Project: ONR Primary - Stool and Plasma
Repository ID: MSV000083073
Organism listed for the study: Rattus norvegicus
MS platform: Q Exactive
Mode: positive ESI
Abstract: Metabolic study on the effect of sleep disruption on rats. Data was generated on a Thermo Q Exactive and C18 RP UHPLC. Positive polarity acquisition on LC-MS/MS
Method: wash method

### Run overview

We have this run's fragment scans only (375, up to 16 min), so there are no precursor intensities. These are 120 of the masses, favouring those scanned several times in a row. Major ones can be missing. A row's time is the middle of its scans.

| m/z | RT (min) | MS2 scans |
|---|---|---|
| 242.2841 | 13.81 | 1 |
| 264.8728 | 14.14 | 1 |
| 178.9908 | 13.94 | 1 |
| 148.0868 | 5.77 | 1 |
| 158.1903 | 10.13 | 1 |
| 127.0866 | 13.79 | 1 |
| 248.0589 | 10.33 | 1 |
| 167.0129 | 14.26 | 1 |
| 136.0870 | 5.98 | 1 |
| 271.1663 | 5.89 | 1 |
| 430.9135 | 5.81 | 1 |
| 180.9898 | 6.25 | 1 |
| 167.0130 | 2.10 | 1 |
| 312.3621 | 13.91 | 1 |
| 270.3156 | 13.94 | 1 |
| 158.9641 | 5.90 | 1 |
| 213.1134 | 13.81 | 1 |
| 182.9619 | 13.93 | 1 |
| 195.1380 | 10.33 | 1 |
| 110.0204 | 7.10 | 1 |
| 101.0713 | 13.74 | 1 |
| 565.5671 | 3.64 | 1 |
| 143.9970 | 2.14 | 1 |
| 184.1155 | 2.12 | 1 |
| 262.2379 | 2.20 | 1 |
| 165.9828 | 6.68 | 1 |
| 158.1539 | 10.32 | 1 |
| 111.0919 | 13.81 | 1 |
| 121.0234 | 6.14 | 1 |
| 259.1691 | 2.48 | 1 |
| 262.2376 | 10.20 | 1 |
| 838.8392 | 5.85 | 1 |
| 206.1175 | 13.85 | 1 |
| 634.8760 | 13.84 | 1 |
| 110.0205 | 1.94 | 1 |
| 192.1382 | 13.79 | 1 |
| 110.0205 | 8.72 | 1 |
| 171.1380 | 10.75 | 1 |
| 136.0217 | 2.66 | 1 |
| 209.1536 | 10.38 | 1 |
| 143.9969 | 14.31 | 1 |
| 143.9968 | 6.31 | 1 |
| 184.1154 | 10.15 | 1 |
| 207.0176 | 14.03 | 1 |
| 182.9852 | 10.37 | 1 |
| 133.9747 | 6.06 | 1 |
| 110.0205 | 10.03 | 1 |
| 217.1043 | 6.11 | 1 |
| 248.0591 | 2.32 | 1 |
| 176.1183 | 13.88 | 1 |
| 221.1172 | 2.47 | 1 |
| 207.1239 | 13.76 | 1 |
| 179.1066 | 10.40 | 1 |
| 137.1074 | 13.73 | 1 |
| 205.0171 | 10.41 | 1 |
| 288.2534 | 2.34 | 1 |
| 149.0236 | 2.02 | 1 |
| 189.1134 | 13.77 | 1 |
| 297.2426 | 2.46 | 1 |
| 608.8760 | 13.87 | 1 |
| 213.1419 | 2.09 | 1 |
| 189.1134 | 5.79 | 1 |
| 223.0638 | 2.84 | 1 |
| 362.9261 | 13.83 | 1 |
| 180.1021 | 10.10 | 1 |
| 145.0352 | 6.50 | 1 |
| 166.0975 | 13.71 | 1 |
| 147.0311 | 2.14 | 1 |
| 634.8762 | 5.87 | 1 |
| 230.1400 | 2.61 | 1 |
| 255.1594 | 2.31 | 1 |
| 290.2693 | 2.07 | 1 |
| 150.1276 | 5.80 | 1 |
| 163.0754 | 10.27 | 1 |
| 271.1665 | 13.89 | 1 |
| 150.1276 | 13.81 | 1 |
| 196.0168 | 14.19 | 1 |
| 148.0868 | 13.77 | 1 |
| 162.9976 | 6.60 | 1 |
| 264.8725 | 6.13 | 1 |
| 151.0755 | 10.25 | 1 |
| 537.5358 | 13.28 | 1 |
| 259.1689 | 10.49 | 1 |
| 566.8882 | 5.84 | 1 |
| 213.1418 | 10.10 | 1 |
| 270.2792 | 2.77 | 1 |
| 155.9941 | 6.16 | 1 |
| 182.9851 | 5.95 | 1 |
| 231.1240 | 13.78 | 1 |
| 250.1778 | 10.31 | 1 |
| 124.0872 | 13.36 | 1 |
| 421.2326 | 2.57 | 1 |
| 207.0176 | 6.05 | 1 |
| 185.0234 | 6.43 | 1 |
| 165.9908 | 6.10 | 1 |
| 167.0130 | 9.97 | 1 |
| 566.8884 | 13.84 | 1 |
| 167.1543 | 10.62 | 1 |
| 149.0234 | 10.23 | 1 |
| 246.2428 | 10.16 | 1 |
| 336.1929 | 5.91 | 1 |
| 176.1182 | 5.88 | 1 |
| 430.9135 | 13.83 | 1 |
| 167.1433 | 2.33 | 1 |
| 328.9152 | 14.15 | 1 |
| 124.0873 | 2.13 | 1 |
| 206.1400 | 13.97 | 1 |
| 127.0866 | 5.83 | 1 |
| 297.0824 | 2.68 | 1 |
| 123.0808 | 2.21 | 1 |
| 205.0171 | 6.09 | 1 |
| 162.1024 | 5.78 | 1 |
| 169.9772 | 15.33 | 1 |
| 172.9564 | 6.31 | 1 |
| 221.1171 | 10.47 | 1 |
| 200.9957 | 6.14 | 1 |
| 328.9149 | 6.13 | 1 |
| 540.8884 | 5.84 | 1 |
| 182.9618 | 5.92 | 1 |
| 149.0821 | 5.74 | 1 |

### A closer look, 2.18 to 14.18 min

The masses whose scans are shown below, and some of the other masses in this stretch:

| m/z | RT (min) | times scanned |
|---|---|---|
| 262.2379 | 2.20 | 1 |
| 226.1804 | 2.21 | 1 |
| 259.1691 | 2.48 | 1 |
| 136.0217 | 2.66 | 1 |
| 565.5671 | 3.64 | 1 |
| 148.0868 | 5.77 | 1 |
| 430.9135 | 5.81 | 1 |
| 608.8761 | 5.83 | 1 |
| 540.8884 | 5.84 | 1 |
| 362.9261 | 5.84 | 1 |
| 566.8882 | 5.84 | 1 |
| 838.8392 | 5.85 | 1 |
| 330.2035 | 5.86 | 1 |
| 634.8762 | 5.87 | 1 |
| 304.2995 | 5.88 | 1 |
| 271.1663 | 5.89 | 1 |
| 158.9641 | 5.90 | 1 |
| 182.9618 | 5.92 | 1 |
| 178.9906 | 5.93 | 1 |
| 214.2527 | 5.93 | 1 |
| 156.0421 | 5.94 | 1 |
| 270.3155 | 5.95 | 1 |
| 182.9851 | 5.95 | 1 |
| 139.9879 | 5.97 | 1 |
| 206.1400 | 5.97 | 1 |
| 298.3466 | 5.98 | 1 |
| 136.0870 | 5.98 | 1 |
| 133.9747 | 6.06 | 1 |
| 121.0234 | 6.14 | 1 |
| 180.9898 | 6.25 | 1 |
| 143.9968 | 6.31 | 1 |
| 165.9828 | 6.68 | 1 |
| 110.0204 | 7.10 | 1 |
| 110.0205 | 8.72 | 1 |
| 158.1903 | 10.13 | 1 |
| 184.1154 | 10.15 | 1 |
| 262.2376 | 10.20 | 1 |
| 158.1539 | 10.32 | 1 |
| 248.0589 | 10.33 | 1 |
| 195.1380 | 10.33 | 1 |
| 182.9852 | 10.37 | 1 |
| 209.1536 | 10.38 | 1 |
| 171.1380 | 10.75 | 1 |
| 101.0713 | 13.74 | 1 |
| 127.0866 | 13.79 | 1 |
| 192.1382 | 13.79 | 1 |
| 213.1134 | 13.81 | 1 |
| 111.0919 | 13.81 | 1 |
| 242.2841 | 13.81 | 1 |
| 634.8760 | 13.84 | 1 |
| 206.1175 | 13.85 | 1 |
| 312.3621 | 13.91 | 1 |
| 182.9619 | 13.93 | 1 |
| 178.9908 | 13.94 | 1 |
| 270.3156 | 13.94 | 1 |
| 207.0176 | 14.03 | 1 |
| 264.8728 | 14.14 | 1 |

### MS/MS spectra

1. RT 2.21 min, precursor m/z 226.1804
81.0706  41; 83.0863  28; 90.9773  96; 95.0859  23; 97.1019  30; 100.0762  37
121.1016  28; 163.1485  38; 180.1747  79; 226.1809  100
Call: Ion formula C13H24NO2+; adduct and structure open.
Fragment ions: 81.0706 = C6H9+; 83.0863 = C6H11+; 95.0859 = C7H11+; 97.1019 = C7H13+; 100.0762 = C5H10NO+; 121.1016 = C9H13+; 163.1485 = C12H19+ (CH5NO2 lost); 180.1747 = C12H22N+ (CH2O2 lost); 226.1809 = C13H24NO2+ (precursor)

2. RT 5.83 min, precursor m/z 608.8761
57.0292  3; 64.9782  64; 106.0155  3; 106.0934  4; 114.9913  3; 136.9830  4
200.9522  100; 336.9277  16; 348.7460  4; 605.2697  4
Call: Likely inorganic or metal-containing ion.

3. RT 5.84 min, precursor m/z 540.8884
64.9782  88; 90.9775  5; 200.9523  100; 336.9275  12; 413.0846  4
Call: Likely inorganic or metal-containing ion.

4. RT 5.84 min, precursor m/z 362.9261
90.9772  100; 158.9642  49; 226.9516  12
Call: Likely salt cluster ion.

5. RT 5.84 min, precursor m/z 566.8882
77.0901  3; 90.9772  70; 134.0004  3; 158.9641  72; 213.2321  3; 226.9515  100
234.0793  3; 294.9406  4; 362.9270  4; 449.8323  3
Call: Likely salt cluster ion.

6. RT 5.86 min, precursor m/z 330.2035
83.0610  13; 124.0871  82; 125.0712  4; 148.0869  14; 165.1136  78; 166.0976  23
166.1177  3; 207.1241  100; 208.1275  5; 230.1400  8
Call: Tentative composition C16H24N7O+. Another ion of the same compound would help confirm this.
Fragment ions: 83.0610 = C4H7N2+; 124.0871 = C6H10N3+; 148.0869 = C8H10N3+; 165.1136 = C8H13N4+; 166.0976 = C8H12N3O+; 207.1241 = C10H15N4O+; 230.1400 = C12H16N5+

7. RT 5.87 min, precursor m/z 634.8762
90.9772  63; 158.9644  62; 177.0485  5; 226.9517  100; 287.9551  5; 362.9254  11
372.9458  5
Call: Likely salt cluster ion.

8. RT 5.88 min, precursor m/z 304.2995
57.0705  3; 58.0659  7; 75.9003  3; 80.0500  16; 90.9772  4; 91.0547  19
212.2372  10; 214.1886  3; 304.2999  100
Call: Tentatively Benzododecinium, CCCCCCCCCCCC[N+](C)(C)Cc1ccccc1 or a related isomer (C21H38N, [M]+).
Fragment ions: 57.0705 = C4H9+; 58.0659 = C3H8N+; 80.0500 = C5H6N+; 91.0547 = C7H7+; 212.2372 = C14H30N+ (C7H8 lost); 304.2999 = C21H38N+ (precursor)

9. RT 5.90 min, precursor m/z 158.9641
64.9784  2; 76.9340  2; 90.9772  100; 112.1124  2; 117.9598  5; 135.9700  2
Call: Likely salt cluster ion.

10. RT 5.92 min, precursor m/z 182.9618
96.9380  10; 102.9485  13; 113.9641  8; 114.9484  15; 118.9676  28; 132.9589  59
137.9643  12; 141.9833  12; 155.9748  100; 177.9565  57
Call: Likely inorganic or metal-containing ion.

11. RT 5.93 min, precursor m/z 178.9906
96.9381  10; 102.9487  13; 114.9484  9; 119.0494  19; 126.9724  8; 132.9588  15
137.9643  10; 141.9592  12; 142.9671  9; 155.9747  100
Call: Likely inorganic or metal-containing ion.

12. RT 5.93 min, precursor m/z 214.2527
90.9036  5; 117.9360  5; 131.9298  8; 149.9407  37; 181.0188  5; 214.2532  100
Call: Tentative composition C14H32N+.

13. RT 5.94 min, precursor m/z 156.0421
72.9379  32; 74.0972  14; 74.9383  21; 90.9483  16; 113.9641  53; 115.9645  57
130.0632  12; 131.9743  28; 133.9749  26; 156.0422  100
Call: Likely inorganic or metal-containing ion.

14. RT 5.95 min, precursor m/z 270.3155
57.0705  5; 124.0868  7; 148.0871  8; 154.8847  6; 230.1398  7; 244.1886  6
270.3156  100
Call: Tentative composition C18H40N+. A better scan would help confirm this.

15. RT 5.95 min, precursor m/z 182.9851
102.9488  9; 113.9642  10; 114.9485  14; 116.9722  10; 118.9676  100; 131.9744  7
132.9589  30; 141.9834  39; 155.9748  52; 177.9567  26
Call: Likely inorganic or metal-containing ion.

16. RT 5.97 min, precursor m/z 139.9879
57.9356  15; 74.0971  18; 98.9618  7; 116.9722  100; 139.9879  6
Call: Likely inorganic or metal-containing ion. A better scan would help confirm this.

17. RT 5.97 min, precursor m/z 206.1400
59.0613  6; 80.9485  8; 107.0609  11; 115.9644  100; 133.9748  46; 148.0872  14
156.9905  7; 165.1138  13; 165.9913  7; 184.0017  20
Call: Tentative composition C10H16N5+. A better scan would help confirm this. Much of the strong signal is not assigned to this ion.

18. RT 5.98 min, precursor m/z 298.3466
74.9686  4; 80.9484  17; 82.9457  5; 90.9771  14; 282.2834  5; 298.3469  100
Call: Tentative composition C20H44N+.

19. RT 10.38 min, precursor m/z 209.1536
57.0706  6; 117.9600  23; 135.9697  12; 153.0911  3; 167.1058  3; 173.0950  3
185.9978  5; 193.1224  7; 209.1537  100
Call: Tentative composition C13H21O2+. Another ion of the same compound would help confirm this.

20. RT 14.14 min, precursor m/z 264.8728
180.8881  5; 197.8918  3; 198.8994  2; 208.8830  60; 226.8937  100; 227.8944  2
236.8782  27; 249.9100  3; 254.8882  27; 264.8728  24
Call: Likely inorganic or metal-containing ion.

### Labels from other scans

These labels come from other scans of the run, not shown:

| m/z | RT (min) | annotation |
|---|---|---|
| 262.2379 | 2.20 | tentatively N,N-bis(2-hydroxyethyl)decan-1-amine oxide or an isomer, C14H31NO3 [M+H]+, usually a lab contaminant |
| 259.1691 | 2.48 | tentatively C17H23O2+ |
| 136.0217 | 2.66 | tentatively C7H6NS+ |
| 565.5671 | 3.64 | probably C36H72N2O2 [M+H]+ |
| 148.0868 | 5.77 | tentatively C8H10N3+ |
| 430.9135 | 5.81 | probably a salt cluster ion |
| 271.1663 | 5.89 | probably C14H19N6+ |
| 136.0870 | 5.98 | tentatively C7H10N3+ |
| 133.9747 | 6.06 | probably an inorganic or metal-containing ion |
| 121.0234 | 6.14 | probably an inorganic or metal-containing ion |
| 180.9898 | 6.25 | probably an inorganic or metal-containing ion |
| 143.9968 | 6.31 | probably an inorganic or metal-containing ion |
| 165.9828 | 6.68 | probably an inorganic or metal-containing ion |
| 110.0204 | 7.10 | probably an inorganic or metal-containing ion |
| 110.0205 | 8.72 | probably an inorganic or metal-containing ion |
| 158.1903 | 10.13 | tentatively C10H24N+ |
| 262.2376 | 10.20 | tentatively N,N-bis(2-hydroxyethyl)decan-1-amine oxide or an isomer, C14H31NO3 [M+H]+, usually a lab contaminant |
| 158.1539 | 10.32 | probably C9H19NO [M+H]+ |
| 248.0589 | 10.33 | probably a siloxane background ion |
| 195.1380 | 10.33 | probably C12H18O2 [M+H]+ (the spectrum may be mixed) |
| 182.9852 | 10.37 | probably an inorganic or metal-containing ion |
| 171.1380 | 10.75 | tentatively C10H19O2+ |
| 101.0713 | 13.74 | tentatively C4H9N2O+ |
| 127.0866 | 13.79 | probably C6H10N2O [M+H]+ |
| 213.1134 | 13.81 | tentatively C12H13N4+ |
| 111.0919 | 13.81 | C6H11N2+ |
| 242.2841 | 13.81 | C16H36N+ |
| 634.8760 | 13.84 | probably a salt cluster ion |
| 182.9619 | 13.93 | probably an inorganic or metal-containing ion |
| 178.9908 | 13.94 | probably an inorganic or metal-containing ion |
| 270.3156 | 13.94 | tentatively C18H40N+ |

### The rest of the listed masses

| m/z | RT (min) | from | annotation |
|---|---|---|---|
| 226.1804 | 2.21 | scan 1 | C13H24NO2+ |
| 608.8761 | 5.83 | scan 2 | probably an inorganic or metal-containing ion |
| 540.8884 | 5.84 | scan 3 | probably an inorganic or metal-containing ion |
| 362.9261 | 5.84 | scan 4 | probably a salt cluster ion |
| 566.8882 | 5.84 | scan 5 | probably a salt cluster ion |
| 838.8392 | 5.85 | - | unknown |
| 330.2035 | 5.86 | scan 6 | tentatively C16H24N7O+ |
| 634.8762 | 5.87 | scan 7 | probably a salt cluster ion |
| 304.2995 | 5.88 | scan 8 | tentatively Benzododecinium or an isomer, C21H38N [M]+, usually a lab contaminant |
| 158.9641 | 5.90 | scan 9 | probably a salt cluster ion |
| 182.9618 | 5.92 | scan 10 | probably an inorganic or metal-containing ion |
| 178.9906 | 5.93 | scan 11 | probably an inorganic or metal-containing ion |
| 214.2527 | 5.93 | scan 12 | tentatively C14H32N+ |
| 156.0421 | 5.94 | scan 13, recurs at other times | probably an inorganic or metal-containing ion (perhaps background, or a peak's tail) |
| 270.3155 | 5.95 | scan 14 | tentatively C18H40N+ |
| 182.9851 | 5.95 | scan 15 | probably an inorganic or metal-containing ion |
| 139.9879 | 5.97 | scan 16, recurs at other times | probably an inorganic or metal-containing ion (perhaps background, or a peak's tail) |
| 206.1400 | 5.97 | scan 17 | tentatively C10H16N5+ (the spectrum may be mixed) |
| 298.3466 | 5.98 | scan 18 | tentatively C20H44N+ |
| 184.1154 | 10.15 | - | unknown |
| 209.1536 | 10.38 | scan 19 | tentatively C13H21O2+ |
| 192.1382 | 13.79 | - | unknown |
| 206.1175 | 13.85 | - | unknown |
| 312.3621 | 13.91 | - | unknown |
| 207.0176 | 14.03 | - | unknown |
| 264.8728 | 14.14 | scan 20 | probably an inorganic or metal-containing ion |